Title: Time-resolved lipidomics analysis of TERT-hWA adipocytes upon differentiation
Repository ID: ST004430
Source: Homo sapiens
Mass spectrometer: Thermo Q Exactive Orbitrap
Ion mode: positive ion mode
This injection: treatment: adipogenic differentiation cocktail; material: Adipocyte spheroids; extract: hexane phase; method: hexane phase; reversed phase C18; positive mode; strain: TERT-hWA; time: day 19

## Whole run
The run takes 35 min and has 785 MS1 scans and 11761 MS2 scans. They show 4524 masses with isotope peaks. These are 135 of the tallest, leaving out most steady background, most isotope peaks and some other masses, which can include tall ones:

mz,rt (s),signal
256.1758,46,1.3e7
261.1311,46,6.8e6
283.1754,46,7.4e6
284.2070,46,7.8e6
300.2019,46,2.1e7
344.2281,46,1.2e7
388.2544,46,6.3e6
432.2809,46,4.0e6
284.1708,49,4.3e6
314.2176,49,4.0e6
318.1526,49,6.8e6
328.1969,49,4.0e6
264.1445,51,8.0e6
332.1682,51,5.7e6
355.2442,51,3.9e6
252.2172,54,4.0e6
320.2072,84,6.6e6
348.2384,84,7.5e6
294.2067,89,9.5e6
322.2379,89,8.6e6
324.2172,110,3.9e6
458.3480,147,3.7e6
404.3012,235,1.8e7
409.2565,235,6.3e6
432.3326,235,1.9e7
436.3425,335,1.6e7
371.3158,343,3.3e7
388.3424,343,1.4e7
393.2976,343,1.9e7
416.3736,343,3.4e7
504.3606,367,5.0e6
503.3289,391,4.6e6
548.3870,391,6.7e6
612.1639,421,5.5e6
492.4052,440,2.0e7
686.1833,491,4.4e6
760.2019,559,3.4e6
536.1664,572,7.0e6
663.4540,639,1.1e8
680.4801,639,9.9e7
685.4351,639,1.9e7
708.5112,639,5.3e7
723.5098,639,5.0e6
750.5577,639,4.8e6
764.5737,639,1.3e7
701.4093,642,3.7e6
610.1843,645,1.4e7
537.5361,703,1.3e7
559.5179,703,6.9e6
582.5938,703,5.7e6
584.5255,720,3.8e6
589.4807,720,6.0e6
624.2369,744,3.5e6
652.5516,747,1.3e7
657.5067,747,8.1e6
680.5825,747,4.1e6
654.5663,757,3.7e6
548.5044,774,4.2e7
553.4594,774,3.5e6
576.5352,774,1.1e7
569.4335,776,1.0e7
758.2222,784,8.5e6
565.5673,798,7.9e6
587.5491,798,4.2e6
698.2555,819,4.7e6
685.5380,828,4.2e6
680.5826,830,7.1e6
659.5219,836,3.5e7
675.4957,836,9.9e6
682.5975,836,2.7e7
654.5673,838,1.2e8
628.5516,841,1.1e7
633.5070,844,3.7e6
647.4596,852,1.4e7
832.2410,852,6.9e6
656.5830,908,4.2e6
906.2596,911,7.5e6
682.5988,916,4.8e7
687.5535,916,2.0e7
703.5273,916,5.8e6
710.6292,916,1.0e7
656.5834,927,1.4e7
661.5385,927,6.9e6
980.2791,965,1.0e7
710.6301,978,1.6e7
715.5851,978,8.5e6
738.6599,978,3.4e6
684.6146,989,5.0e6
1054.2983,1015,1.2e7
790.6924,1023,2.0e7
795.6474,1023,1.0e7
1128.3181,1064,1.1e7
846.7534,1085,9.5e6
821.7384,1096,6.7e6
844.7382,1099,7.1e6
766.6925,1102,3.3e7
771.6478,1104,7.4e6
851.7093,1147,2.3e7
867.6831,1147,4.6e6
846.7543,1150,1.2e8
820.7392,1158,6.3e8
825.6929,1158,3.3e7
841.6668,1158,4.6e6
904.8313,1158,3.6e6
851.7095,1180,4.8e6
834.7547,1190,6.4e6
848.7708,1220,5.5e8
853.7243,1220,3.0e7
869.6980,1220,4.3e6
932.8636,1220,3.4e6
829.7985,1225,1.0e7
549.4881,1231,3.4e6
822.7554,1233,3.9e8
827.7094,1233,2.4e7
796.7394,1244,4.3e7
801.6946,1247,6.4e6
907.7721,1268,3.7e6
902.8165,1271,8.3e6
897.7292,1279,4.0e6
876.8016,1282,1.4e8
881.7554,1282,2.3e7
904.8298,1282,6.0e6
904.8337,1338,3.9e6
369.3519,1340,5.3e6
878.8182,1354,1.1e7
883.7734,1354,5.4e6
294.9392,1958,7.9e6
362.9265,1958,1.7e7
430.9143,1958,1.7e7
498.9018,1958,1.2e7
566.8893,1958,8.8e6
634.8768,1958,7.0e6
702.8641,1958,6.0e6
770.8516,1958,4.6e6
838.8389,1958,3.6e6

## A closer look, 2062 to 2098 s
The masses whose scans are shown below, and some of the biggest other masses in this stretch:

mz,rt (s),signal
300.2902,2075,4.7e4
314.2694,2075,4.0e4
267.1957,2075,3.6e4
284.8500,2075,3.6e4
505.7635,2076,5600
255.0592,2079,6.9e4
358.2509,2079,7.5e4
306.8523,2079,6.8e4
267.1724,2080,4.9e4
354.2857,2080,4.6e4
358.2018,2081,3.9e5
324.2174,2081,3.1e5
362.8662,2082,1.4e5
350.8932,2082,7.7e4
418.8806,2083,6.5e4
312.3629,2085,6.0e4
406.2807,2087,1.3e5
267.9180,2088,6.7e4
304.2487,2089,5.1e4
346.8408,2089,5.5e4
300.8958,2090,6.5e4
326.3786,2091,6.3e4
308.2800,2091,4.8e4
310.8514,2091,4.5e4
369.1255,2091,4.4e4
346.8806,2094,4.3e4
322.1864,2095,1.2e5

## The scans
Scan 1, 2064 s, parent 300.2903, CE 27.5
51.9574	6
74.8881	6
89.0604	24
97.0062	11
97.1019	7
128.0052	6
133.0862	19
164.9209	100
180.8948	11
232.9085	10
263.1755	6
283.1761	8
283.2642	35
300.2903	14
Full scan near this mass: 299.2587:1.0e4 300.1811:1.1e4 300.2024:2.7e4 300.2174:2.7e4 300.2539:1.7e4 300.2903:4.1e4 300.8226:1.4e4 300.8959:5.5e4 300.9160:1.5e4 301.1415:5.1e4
Tentative composition C18H38NO2+. Much of the strong signal is not assigned to this ion. The spectrum may be mixed.

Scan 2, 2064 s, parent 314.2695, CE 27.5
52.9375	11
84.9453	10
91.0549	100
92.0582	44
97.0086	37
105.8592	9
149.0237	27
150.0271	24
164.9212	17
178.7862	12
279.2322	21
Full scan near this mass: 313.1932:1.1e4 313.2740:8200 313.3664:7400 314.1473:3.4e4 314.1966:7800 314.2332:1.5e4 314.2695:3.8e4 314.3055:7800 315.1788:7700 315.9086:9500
A weak lead: FA 18:2;O, C18H32O3, [M+NH4]+. The spectrum may be mixed.

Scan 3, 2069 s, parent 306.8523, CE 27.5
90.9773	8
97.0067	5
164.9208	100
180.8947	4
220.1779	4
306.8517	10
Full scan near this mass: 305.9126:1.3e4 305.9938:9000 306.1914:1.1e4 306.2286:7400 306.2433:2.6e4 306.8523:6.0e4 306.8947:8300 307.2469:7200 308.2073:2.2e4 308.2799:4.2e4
Reads as inorganic or metal-containing ion.

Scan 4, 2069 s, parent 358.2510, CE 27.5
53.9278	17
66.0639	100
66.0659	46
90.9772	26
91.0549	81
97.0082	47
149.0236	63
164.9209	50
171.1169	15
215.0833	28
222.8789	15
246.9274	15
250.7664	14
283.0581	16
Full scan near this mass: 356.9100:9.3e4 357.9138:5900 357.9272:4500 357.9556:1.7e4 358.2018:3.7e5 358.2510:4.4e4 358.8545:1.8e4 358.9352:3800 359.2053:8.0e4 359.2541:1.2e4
Small ions: 171.1169 C13H15+, 91.0549 C7H7+. The spectrum may be mixed.

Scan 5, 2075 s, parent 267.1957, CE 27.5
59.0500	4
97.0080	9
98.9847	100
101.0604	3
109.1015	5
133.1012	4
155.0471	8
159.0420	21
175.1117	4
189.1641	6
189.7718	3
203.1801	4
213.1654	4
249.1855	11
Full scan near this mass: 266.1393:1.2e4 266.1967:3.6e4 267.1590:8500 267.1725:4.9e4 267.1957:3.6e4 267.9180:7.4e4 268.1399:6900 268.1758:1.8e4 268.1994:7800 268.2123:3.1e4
C16H27O3+; most likely C16H26O3 as [M+H]+. No structure assigned. Much of the strong signal is not assigned to this ion. The spectrum may be mixed.

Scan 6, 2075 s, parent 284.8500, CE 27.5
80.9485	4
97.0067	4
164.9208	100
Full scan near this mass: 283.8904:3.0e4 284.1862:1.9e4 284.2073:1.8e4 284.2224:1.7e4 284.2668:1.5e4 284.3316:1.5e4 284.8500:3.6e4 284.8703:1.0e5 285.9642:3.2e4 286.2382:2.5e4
Reads as inorganic or metal-containing ion. The spectrum may be mixed.

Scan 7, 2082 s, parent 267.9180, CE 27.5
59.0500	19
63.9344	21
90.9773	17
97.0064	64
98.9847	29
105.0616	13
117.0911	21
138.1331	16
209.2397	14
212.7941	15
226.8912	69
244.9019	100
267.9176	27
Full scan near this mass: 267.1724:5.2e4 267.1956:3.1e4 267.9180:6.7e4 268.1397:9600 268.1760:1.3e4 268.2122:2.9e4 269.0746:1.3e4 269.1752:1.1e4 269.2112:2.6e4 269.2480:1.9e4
Reads as inorganic or metal-containing ion. A better scan would help confirm this. The spectrum may be mixed.

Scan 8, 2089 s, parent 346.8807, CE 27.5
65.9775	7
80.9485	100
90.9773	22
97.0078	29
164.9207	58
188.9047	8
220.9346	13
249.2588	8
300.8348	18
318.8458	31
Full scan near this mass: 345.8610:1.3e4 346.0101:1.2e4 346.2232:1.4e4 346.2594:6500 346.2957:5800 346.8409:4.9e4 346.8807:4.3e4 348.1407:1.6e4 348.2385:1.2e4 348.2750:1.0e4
Reads as inorganic or metal-containing ion. The spectrum may be mixed.

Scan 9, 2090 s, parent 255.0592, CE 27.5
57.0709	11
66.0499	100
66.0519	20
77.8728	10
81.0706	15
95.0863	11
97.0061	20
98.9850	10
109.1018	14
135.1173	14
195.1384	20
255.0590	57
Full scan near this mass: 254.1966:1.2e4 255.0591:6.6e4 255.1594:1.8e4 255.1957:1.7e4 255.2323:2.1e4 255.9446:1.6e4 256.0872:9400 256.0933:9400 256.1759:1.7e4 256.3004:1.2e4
Not annotated. The spectrum may be mixed.

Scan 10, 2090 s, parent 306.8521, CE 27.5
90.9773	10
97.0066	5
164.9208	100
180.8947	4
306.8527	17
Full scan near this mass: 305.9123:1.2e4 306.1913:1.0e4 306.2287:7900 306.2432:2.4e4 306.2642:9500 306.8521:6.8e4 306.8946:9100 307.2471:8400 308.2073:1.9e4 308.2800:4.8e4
Reads as inorganic or metal-containing ion.

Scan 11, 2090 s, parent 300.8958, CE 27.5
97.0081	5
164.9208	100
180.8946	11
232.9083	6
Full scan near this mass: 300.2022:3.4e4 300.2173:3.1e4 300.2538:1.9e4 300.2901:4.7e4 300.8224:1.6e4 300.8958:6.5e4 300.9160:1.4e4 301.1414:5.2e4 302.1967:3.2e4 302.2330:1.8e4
Reads as inorganic or metal-containing ion. The spectrum may be mixed.

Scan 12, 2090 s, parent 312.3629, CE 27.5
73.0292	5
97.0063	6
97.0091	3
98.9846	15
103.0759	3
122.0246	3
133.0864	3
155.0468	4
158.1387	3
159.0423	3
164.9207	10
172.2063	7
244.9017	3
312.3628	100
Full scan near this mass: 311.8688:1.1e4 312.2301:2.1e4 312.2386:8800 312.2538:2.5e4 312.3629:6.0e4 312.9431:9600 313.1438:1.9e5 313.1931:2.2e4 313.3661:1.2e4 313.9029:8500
Small ions: 172.2063 C11H26N+, 103.0759 C5H11O2+, 73.0292 C3H5O2+. The spectrum may be mixed.

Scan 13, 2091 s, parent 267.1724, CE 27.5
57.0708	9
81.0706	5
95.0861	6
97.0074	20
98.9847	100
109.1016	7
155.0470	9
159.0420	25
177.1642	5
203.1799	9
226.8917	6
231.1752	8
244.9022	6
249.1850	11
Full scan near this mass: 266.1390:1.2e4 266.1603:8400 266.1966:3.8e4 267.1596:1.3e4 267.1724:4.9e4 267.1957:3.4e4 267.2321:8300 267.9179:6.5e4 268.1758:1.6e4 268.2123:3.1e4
Small ions: 109.1016 C8H13+, 95.0861 C7H11+. The spectrum may be mixed.

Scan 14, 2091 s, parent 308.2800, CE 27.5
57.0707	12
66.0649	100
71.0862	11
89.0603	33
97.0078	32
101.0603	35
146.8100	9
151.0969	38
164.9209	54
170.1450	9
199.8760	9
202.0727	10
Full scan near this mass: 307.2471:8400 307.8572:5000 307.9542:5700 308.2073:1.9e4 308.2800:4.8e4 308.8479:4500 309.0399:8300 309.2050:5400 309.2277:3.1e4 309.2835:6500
The ion is C16H38NO4+. A better scan would help confirm this. Much of the strong signal is not assigned to this ion.

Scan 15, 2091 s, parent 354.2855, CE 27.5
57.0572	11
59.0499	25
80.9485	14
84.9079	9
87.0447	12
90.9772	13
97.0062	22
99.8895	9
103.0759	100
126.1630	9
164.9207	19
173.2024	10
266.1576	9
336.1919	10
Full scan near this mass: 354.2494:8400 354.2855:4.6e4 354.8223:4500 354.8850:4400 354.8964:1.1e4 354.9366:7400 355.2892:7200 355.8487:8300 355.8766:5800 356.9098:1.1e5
Tentatively CCCCOCCOCCOCOCCOCCOCCCC (C17H36O6, [M+NH4]+). A better scan would help confirm this.
Peak assignments: 103.0759 C5H11O2+; 87.0447 C4H7O2+; 59.0499 C3H7O+
Ranked candidates for C17H36O6 [M+NH4]+: CCCCOCCOCCOCOCCOCCOCCCC: 0.56; something else: 0.44

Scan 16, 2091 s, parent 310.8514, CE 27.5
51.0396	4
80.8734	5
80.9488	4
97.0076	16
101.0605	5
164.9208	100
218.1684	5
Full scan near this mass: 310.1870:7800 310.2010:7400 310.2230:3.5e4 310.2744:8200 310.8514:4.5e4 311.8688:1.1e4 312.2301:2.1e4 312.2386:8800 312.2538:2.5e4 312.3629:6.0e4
Reads as inorganic or metal-containing ion. A better scan would help confirm this.

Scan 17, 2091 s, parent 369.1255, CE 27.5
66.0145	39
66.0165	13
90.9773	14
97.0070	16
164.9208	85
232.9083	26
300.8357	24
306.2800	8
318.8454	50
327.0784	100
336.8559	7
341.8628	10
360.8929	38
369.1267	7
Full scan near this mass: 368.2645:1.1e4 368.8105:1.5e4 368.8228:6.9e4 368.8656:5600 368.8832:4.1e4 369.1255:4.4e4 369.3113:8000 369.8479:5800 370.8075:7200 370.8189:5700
The ion is C21H22O4P+. A better scan would help confirm this. Much of the strong signal is not assigned to this ion. The spectrum may be mixed.

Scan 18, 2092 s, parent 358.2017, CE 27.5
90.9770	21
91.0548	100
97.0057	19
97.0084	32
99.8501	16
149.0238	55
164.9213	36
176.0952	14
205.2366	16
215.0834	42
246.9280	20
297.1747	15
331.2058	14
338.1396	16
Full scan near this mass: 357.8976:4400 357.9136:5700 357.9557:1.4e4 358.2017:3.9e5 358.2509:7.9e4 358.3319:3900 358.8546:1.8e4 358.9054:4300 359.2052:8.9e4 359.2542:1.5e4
Tentative composition C21H28NO4+. A better scan would help confirm this. Much of the strong signal is not assigned to this ion.

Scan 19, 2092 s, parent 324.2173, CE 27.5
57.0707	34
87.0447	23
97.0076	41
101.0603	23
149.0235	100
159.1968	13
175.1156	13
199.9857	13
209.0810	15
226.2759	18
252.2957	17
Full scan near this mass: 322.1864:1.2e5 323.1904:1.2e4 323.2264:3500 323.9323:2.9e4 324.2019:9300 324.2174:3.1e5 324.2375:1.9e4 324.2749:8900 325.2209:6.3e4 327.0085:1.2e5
C18H30NO4+; most likely C18H26O4 as [M+NH4]+. No structure assigned. Class: Benzene and substituted derivatives.
Peak assignments: 209.0810 C11H13O4+; 149.0235 C8H5O3+; 101.0603 C5H9O2+; 87.0447 C4H7O2+; 57.0707 C4H9+
Ranked candidates for C18H26O4 [M+NH4]+: 2-O-heptyl 1-O-propyl benzene-1,2-dicarboxylate, CCCCCCCOC(=O)c1ccccc1C(=O)OCCC: 0.16; CCCOC(=O)c1ccccc1C(=O)OC(C(C)C)C(C)C: 0.06; 4-O-heptyl 1-O-propyl benzene-1,4-dicarboxylate, CCCCCCCOC(=O)c1ccc(C(=O)OCCC)cc1: 0.05; 3-O-heptyl 1-O-propyl benzene-1,3-dicarboxylate, CCCCCCCOC(=O)c1cccc(C(=O)OCCC)c1: 0.03; something else: 0.70

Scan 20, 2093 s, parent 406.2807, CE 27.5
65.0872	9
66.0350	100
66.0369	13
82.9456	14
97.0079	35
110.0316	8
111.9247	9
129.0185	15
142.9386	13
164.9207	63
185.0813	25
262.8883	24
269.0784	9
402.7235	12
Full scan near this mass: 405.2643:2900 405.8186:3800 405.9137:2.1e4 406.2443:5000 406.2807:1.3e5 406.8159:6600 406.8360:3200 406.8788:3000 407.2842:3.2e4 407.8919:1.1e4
Tentative composition C20H40NO7+. This spectrum alone may not be enough to confirm it. Much of the strong signal is not assigned to this ion.

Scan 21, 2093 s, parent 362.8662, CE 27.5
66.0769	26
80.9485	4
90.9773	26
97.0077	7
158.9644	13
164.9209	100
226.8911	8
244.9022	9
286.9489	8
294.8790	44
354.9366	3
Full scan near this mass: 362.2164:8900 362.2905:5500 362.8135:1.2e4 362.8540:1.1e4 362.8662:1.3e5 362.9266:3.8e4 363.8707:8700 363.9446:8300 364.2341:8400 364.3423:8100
Reads as inorganic or metal-containing ion.

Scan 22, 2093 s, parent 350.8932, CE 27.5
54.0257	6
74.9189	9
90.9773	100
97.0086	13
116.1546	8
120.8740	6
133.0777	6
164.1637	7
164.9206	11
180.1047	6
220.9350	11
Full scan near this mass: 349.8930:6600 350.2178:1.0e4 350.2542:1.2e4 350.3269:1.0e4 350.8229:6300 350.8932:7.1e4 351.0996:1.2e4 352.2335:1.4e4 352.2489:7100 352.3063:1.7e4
Reads as inorganic or metal-containing ion.

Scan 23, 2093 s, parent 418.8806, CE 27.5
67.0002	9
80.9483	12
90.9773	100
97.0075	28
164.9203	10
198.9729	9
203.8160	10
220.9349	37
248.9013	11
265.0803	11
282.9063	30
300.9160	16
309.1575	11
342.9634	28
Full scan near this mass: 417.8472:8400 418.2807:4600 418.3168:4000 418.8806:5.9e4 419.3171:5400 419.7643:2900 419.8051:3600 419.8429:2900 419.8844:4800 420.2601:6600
Reads as inorganic or metal-containing ion.

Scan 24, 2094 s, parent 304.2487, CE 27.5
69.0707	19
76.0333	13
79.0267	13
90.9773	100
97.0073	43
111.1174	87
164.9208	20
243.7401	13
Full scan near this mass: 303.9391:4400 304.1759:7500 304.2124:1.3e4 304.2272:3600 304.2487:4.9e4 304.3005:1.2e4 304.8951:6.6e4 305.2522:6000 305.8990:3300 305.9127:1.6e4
The ion is C16H34NO4+. A better scan would help confirm this.

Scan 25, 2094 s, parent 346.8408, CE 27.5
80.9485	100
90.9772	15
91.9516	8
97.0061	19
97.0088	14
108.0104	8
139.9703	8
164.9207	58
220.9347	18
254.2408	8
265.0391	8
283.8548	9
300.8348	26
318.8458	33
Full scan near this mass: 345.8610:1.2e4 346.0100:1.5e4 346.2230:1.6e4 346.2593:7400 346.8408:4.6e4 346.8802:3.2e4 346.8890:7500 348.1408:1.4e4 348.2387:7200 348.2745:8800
Reads as inorganic or metal-containing ion. The spectrum may be mixed.

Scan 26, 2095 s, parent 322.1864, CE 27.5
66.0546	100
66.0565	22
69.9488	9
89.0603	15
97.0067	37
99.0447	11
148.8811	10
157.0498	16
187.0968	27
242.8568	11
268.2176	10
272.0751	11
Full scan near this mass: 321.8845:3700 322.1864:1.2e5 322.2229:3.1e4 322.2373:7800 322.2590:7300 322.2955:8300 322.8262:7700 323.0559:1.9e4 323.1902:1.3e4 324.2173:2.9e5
Small ions: 99.0447 C5H7O2+, 89.0603 C4H9O2+.

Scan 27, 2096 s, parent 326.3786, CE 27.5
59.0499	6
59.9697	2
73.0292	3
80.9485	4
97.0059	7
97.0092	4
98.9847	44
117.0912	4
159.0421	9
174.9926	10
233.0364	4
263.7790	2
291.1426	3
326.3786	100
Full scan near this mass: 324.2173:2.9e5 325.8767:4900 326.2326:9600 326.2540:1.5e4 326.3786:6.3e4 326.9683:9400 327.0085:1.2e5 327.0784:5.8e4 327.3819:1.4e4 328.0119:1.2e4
Small ions: 117.0912 C6H13O2+, 73.0292 C3H5O2+, 59.0499 C3H7O+.

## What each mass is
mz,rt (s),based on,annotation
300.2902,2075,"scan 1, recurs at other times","tentatively C18H38NO2+ (the spectrum may be mixed) (perhaps background, or a peak's tail)"
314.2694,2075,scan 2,"tentatively FA 18:2;O, C18H32O3 [M+NH4]+ (the spectrum may be mixed)"
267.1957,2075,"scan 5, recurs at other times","probably C16H26O3 [M+H]+ (the spectrum may be mixed) (perhaps background, or a peak's tail)"
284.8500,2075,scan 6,probably an inorganic or metal-containing ion
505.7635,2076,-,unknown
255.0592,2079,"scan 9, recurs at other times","unknown (perhaps background, or a peak's tail)"
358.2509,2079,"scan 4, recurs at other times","unknown (perhaps background, or a peak's tail)"
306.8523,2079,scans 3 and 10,probably an inorganic or metal-containing ion
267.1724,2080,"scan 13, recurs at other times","unknown (perhaps background, or a peak's tail)"
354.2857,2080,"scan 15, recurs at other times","tentatively CCCCOCCOCCOCOCCOCCOCCCC, C17H36O6 [M+NH4]+, usually a lab contaminant (perhaps background, or a peak's tail)"
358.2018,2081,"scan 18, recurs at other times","tentatively C21H28NO4+ (the spectrum may be mixed) (perhaps background, or a peak's tail)"
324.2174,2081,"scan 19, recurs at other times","probably C18H26O4 [M+NH4]+ (perhaps background, or a peak's tail)"
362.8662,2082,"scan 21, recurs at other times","probably an inorganic or metal-containing ion (perhaps background, or a peak's tail)"
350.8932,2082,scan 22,probably an inorganic or metal-containing ion
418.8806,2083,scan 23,probably an inorganic or metal-containing ion
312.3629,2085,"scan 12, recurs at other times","unknown (perhaps background, or a peak's tail)"
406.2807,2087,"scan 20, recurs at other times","tentatively C20H40NO7+ (the spectrum may be mixed) (perhaps background, or a peak's tail)"
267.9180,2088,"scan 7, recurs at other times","probably an inorganic or metal-containing ion (perhaps background, or a peak's tail)"
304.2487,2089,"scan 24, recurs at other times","probably C16H34NO4+ (perhaps background, or a peak's tail)"
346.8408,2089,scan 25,probably an inorganic or metal-containing ion
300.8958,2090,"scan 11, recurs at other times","probably an inorganic or metal-containing ion (perhaps background, or a peak's tail)"
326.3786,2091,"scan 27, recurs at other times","unknown (perhaps background, or a peak's tail)"
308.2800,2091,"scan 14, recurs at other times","probably C16H38NO4+ (the spectrum may be mixed) (perhaps background, or a peak's tail)"
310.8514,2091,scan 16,probably an inorganic or metal-containing ion
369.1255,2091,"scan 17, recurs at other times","probably C21H22O4P+ (the spectrum may be mixed) (perhaps background, or a peak's tail)"
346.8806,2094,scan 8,probably an inorganic or metal-containing ion
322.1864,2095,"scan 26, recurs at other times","unknown (perhaps background, or a peak's tail)"